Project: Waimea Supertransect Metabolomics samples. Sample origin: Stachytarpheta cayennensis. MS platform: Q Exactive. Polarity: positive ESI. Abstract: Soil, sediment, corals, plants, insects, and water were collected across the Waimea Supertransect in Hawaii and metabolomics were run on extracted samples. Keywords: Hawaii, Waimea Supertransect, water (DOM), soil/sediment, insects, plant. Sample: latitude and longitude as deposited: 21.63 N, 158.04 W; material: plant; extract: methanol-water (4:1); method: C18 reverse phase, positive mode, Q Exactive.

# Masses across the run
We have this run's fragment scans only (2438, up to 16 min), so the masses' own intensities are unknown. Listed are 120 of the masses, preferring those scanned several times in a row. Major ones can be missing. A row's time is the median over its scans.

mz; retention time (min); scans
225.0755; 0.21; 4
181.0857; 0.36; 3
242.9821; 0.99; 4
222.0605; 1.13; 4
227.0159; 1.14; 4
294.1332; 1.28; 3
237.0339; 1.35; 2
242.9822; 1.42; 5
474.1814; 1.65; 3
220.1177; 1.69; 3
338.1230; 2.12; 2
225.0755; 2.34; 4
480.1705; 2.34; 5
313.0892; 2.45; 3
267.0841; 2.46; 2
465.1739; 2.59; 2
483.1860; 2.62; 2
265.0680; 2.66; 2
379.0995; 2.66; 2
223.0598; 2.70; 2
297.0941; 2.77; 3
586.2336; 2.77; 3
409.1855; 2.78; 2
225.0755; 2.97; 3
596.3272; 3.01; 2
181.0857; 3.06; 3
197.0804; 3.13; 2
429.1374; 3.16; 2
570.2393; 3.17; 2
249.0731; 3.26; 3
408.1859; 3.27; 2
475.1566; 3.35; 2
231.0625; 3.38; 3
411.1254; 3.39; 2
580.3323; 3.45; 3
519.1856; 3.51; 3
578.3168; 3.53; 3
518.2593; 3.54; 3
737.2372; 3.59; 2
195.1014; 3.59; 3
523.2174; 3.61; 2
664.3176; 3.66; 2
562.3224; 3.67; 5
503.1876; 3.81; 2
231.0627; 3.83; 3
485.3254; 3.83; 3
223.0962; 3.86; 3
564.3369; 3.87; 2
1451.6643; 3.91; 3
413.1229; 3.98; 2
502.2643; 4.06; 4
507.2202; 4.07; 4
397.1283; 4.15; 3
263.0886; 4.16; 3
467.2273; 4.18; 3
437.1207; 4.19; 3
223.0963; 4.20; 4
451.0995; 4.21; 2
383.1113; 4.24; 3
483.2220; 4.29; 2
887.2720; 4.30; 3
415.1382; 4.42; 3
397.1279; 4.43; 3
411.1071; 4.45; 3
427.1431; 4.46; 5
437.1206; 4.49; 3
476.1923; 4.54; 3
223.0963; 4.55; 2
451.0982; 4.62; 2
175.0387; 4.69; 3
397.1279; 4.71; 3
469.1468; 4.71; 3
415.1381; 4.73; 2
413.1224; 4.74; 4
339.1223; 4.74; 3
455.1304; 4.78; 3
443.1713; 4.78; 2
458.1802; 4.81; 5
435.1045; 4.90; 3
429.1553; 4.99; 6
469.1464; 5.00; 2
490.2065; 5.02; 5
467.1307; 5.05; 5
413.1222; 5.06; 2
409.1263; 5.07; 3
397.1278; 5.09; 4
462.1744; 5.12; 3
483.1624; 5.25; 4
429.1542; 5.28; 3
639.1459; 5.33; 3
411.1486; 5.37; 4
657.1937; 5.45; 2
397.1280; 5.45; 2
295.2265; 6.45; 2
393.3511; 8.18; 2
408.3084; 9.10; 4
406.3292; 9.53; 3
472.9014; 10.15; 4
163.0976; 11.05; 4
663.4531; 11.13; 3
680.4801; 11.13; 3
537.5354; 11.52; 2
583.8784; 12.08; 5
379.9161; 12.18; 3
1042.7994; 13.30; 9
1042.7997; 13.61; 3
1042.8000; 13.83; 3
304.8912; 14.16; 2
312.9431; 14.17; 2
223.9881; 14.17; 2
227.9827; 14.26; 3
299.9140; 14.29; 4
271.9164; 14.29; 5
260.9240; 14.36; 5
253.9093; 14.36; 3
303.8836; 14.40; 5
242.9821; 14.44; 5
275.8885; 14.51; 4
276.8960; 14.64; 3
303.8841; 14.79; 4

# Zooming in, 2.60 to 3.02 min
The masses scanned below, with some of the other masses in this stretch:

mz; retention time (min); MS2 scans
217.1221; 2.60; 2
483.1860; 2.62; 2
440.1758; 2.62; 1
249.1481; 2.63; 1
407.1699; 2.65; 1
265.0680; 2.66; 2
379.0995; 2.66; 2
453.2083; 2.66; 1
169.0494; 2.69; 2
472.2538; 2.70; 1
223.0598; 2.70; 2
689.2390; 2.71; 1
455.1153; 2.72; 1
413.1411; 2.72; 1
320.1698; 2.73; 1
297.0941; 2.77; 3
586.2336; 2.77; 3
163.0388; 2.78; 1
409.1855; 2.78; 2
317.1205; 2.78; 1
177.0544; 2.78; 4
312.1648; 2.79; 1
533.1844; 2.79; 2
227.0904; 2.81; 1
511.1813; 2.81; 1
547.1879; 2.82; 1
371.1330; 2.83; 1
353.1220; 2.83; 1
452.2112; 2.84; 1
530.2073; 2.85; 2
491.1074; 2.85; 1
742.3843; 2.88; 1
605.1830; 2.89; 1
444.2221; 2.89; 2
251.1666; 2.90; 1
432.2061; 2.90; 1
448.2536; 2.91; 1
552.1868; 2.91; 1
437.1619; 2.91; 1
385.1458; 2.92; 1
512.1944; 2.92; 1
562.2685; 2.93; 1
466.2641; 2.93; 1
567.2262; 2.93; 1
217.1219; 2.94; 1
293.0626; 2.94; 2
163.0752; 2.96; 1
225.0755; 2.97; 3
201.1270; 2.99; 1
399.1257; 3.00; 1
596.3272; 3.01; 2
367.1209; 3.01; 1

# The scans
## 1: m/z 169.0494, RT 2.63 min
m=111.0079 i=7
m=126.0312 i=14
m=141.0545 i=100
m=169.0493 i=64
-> Losses from the precursor: CO to 141.0545. Fragment formulas: 141.0545 C7H9O3+, 111.0079 C5H3O3+. Tentatively 2,6-Dimethoxyquinone, COC1=CC(=O)C=C(OC)C1=O or a related isomer (C8H8O4, [M+H]+). Confidence 0.52.
Possible structures for C8H8O4 [M+H]+ (probability):
2,6-Dimethoxyquinone, COC1=CC(=O)C=C(OC)C1=O 48%
3-methoxy-6-methylcyclohex-5-ene-1,2,4-trione, COC1C(=O)C=C(C)C(=O)C1=O 5%
not listed 47%

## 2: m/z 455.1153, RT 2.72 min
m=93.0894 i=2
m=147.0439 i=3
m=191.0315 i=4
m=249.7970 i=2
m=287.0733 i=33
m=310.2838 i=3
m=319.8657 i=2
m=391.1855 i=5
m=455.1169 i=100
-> The ion is C18H24NaO12+. This scan alone may not settle the call. Confidence 0.93.
Possible structures for C18H24O12 [M+Na]+ (probability):
COC(=O)c1cc(OC2OCC(O)C(OC3OCC(O)(CO)C3O)C2O)ccc1O 20%
not listed 80%

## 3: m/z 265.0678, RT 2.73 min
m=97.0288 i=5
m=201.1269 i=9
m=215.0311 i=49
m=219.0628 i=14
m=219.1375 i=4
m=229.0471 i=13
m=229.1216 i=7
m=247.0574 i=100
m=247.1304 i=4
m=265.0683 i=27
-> Losses from the precursor: H2O to 247.0574, 2 H2O to 229.0471, CH2O2 to 219.0628. Fragment formulas: 247.0574 C11H12NaO5+, 219.0628 C10H12NaO4+, 97.0288 C5H5O2+. Tentative composition C11H14NaO6+. Confidence 0.68.
Possible structures for C11H14O6 [M+Na]+ (probability):
COC(=O)C1=COC(O)C2C(CO)=CCC12O (in silico) 11%
COC(=O)C1=COC(O)=C2C(C)(O)CCC12O 6%
COC(=O)C1=COC(O)C2C(C)=CC(O)C12O 6%
COC(=O)C1=COC(O)C2C1C=CC2(O)CO 5%
not listed 72%

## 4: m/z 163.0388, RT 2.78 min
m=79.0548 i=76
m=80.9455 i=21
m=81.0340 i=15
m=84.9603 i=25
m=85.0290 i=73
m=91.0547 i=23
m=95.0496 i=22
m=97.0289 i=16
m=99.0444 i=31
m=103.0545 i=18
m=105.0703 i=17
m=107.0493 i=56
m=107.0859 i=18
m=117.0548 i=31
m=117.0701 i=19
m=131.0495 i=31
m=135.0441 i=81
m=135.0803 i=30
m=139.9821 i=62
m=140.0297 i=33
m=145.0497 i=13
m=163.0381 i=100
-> Losses from the precursor: CO to 135.0441. Candidate ion formulas, none certain: C9H7O3+, score 0.93. Assuming C9H7O3+: fragments: 135.0441 C8H7O2+, 79.0548 C6H7+.

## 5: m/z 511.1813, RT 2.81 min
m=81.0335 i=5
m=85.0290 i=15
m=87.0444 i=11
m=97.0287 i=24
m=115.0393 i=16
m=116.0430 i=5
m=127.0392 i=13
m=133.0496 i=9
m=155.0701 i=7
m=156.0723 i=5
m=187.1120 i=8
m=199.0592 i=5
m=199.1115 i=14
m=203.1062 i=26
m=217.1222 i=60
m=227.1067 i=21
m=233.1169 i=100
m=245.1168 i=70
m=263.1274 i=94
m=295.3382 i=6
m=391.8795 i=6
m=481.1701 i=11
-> Assigned ions: 263.1274 C15H19O4+, 245.1168 C15H17O3+, 233.1169 C14H17O3+. Ion C24H31O12+, likely [M+H]+ of C24H30O12; structure open. Confidence 0.81.

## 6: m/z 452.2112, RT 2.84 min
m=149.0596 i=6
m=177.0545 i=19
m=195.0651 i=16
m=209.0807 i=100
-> Fragments: 209.0807 C11H13O4+, 177.0545 C10H9O3+. Tentatively 7-O-Ethylmorroniside, CCOC1CC2C(C(=O)OC)=COC(OC3OC(CO)C(O)C(O)C3O)C2C(C)O1 or a related isomer (C19H30O11, [M+NH4]+). Confidence 0.51.
Possible structures for C19H30O11 [M+NH4]+ (probability):
7-O-Ethylmorroniside, CCOC1CC2C(C(=O)OC)=COC(OC3OC(CO)C(O)C(O)C3O)C2C(C)O1 36%
Secologanin dimethyl acetal, C=CC1C(OC2OC(CO)C(O)C(O)C2O)OC=C(C(=O)OC)C1CC(OC)OC 4%
CCOC1CC(C)(O)C2C(OC3OC(CO)C(O)C(O)C3O)OC=C(C(=O)OC)C12 (in silico) 4%
CCOC1(C)CC(O)C2C(C(=O)OC)=COC(OC3OC(CO)C(O)C(O)C3O)C21 (in silico) 3%
not listed 53%

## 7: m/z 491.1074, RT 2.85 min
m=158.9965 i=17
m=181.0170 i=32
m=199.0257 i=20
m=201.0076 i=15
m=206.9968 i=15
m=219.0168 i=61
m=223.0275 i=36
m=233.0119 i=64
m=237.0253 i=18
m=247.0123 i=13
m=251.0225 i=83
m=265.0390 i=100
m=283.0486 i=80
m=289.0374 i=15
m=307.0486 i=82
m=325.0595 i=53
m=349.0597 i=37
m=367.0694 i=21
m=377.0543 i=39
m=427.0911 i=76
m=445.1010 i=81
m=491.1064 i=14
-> Reads as metal adduct ion. Confidence 0.52.

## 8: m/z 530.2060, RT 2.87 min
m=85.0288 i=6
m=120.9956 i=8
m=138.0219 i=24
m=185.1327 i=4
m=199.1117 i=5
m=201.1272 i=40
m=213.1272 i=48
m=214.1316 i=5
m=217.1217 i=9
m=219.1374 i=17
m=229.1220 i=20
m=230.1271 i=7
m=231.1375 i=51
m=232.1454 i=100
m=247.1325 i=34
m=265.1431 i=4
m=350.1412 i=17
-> Ion C24H36NO10S+, likely [M+H]+ of C24H35NO10S; structure open. This scan alone may not settle the call. Confidence 0.71.

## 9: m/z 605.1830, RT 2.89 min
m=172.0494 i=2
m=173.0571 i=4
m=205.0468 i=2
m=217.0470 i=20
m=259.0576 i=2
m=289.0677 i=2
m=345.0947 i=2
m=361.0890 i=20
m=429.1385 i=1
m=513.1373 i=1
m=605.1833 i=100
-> Ion C27H34NaO14+, likely [M+Na]+ of C27H34O14; structure open. Confidence 0.72.

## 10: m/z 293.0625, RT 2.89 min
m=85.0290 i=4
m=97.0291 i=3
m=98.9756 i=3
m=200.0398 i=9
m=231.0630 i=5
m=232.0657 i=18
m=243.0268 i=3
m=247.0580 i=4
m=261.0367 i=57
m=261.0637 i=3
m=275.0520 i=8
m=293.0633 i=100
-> Losses from the precursor: H2O to 275.0520, CH4O to 261.0367. Peaks explained: 275.0520 C12H12NaO6+, 261.0367 C11H10NaO6+, 247.0580 C11H12NaO5+, 231.0630 C11H12NaO4+, 97.0291 C5H5O2+, 85.0290 C4H5O2+. Ion C12H14NaO7+, likely [M+Na]+ of C12H14O7; structure open. Confidence 0.80.

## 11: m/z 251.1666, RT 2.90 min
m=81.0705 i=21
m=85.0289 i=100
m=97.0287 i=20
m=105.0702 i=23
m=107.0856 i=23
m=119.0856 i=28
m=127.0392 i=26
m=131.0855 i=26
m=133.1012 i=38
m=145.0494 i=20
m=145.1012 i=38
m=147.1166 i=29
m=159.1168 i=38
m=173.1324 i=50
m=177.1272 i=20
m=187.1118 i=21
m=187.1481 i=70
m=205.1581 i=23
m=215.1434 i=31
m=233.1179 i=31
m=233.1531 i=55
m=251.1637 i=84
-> Fragments with one fitting formula: 85.0289 C4H5O2+, 81.0705 C6H9+.

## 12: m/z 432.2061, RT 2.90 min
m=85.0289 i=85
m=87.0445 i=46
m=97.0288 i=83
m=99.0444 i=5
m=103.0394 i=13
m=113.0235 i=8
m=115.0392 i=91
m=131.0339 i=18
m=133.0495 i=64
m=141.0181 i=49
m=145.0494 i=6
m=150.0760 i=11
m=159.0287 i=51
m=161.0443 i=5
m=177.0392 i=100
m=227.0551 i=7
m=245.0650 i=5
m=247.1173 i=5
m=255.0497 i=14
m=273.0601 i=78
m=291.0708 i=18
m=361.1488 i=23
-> Peaks explained: 177.0392 C6H9O6+, 115.0392 C5H7O3+, 97.0288 C5H5O2+, 85.0289 C4H5O2+. Ion C16H34NO12+, likely [M+NH4]+ of C16H30O12; structure open. Confidence 0.74.

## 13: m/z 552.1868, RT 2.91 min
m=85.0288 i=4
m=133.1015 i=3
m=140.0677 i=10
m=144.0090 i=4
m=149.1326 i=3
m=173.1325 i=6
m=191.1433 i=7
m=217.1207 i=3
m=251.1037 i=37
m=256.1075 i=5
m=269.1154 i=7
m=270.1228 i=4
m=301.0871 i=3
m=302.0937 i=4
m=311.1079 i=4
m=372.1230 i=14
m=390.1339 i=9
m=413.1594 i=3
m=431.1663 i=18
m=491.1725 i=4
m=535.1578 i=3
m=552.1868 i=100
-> Losses from the precursor: C6H10O5 to 390.1339, C6H12O6 to 372.1230. Ion C24H35NNaO10S+, likely [M+Na]+ of C24H35NO10S; structure open. Another ion of the same compound would help confirm this. Confidence 0.79.

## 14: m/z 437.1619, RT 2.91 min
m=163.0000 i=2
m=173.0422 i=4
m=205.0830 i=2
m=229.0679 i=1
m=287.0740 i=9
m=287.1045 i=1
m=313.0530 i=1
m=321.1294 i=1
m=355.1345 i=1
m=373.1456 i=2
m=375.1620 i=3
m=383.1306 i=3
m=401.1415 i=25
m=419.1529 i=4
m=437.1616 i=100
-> Elutes with scan 12, and together they fit one molecule, C16H30O12, as [M+NH4]+ there and [M+Na]+ here. So this ion is probably C16H30NaO12+.

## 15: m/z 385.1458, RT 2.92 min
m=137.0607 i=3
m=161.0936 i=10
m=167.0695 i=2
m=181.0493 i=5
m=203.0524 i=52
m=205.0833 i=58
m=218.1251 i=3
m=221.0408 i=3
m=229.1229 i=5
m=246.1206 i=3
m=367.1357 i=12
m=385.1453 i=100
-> Losses from the precursor: H2O to 367.1357, C6H12O6 to 205.0833. [M+Na]+ of C16H26O9; probably CC1=C(COC2OC(CO)C(O)C(O)C2O)C(C(CO)C(=O)O)CC1 or a near isomer. Confidence 0.78.

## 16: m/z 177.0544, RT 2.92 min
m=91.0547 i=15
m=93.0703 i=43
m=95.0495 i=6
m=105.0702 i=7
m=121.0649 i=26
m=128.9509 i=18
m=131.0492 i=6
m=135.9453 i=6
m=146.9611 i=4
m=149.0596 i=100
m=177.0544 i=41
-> Fragment formulas: 149.0596 C9H9O2+, 121.0649 C8H9O+, 93.0703 C7H9+. The ion is C10H9O3+. Confidence 1.00.

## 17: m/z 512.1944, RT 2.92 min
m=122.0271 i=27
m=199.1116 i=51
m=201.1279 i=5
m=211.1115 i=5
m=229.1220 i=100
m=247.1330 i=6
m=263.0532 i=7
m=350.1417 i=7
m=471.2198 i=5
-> Assigned ions: 350.1417 C18H24NO4S+, 263.0532 C17H11OS+, 247.1330 C15H19O3+, 229.1220 C15H17O2+, 199.1116 C14H15O+, 122.0271 C3H8NO2S+. Tentative composition C24H34NO9S+. Confidence 0.61.

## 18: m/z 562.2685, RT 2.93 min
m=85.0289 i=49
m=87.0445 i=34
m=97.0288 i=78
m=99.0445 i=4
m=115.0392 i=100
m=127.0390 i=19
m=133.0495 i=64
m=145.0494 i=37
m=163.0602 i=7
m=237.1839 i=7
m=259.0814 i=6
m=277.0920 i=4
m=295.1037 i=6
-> Assigned ions: 133.0495 C5H9O4+, 115.0392 C5H7O3+, 97.0288 C5H5O2+, 85.0289 C4H5O2+. Ion C22H44NO15+, likely [M+NH4]+ of C22H40O15; structure open. Confidence 0.99.

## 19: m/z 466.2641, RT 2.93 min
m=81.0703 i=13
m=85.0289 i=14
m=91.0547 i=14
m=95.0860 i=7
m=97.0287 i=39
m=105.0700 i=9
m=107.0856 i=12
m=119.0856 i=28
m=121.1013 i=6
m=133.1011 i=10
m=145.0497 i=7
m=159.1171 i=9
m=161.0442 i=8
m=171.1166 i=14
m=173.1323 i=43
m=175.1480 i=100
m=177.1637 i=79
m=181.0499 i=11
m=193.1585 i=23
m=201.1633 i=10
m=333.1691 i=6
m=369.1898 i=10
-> Peaks explained: 193.1585 C13H21O+, 177.1637 C13H21+, 175.1480 C13H19+, 173.1323 C13H17+, 119.0856 C9H11+, 97.0287 C5H5O2+. Tentative composition C21H40NO10+. Confidence 0.59.

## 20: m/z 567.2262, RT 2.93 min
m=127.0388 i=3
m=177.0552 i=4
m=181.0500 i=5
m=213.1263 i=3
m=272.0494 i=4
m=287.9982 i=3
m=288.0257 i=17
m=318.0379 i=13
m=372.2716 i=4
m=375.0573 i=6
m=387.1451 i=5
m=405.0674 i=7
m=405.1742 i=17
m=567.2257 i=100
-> Losses from the precursor: C6H10O5 to 405.1742. The ion is C22H40NaO15+. Another ion of the same compound would help confirm this.

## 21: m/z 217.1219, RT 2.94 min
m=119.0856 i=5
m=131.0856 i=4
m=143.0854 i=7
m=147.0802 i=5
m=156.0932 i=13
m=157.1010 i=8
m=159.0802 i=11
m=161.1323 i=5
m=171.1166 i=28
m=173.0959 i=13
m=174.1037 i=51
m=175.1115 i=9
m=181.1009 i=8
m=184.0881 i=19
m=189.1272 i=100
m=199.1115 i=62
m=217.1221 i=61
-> Peaks explained: 199.1115 C14H15O+, 189.1272 C13H17O+, 171.1166 C13H15+. The ion is C14H17O2+. Confidence 1.00.

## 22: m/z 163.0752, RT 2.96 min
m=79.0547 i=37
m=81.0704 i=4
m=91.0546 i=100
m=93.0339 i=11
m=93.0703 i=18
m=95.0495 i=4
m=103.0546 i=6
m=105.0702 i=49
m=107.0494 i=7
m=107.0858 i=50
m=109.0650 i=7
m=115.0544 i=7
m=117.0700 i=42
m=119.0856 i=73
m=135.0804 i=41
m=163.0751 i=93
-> Fragment formulas: 135.0804 C9H11O+, 119.0856 C9H11+, 117.0700 C9H9+, 107.0858 C8H11+, 105.0702 C8H9+, 91.0546 C7H7+. The ion is C10H11O2+. May be an in-source fragment. Confidence 1.00.

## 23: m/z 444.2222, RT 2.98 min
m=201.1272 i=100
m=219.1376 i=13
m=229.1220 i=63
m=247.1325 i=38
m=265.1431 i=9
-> Fragment formulas: 265.1431 C15H21O4+, 247.1325 C15H19O3+, 229.1220 C15H17O2+, 219.1376 C14H19O2+, 201.1272 C14H17O+. Ion C21H34NO9+, likely [M+NH4]+ of C21H30O9; structure open. Confidence 0.99.

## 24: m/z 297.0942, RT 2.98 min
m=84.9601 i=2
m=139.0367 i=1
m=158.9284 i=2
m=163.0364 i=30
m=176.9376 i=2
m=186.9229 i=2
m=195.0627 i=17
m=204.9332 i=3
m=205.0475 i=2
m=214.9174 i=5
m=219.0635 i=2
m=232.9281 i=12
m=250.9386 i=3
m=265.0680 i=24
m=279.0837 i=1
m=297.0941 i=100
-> Assigned ions: 265.0680 C11H14NaO6+, 219.0635 C10H12NaO4+, 205.0475 C9H10NaO4+, 195.0627 C8H12NaO4+, 163.0364 C7H8NaO3+, 139.0367 C5H8NaO3+. Ion C12H18NaO7+, likely [M+Na]+ of C12H18O7; structure open. Confidence 0.99.

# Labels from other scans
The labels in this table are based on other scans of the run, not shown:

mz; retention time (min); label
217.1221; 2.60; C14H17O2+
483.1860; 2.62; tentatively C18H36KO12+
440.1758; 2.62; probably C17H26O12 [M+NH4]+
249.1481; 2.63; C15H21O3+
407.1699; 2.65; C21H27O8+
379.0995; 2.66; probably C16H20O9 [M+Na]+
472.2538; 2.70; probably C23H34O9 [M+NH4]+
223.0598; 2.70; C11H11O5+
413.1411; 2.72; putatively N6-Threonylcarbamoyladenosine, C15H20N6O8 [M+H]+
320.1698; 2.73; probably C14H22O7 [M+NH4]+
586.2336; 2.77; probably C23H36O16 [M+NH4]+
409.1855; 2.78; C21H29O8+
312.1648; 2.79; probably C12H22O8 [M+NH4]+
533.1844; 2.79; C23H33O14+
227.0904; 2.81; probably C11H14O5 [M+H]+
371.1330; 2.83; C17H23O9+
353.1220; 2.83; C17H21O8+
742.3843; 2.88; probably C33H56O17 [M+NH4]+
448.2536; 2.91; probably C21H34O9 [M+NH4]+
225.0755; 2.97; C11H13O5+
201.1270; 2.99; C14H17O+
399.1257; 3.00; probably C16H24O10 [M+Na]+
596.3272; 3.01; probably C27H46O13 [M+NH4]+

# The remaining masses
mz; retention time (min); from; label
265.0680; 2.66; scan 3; tentatively C11H14NaO6+
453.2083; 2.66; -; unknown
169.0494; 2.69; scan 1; tentatively 2,6-Dimethoxyquinone or an isomer, C8H8O4 [M+H]+
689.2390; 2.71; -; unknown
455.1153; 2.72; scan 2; probably C18H24NaO12+
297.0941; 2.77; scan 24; probably C12H18O7 [M+Na]+
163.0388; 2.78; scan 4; unknown
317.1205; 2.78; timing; probably [M+Na]+ of the molecule that gives 312.1648 (C12H22O8)
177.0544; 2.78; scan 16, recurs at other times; C10H9O3+ (perhaps background, or a peak's tail)
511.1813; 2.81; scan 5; probably C24H30O12 [M+H]+
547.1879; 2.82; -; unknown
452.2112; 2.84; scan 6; tentatively 7-O-Ethylmorroniside or an isomer, C19H30O11 [M+NH4]+
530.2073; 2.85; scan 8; probably C24H35NO10S [M+H]+
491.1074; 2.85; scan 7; probably a metal adduct ion
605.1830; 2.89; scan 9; probably C27H34O14 [M+Na]+
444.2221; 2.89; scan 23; probably C21H30O9 [M+NH4]+
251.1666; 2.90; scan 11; unknown
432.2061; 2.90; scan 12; probably C16H30O12 [M+NH4]+
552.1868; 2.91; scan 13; probably C24H35NO10S [M+Na]+
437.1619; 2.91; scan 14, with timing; probably [M+Na]+ of the molecule that gives 432.2061 (C16H30O12)
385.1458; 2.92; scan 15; likely CC1=C(COC2OC(CO)C(O)C(O)C2O)C(C(CO)C(=O)O)CC1 or an isomer, C16H26O9 [M+Na]+
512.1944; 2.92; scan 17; tentatively C24H34NO9S+
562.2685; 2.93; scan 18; probably C22H40O15 [M+NH4]+
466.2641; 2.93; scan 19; tentatively C21H40NO10+
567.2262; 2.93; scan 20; probably C22H40NaO15+
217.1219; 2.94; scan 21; C14H17O2+
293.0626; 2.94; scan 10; probably C12H14O7 [M+Na]+
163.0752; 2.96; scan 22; C10H11O2+
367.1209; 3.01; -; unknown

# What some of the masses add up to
- At 2.79 min, 2 masses probably come from one molecule, C12H22O8: 312.1648 [M+NH4]+ and 317.1205 [M+Na]+.
- At 2.90 min, 2 masses probably come from one molecule, C16H30O12: 432.2061 [M+NH4]+ and 437.1619 [M+Na]+.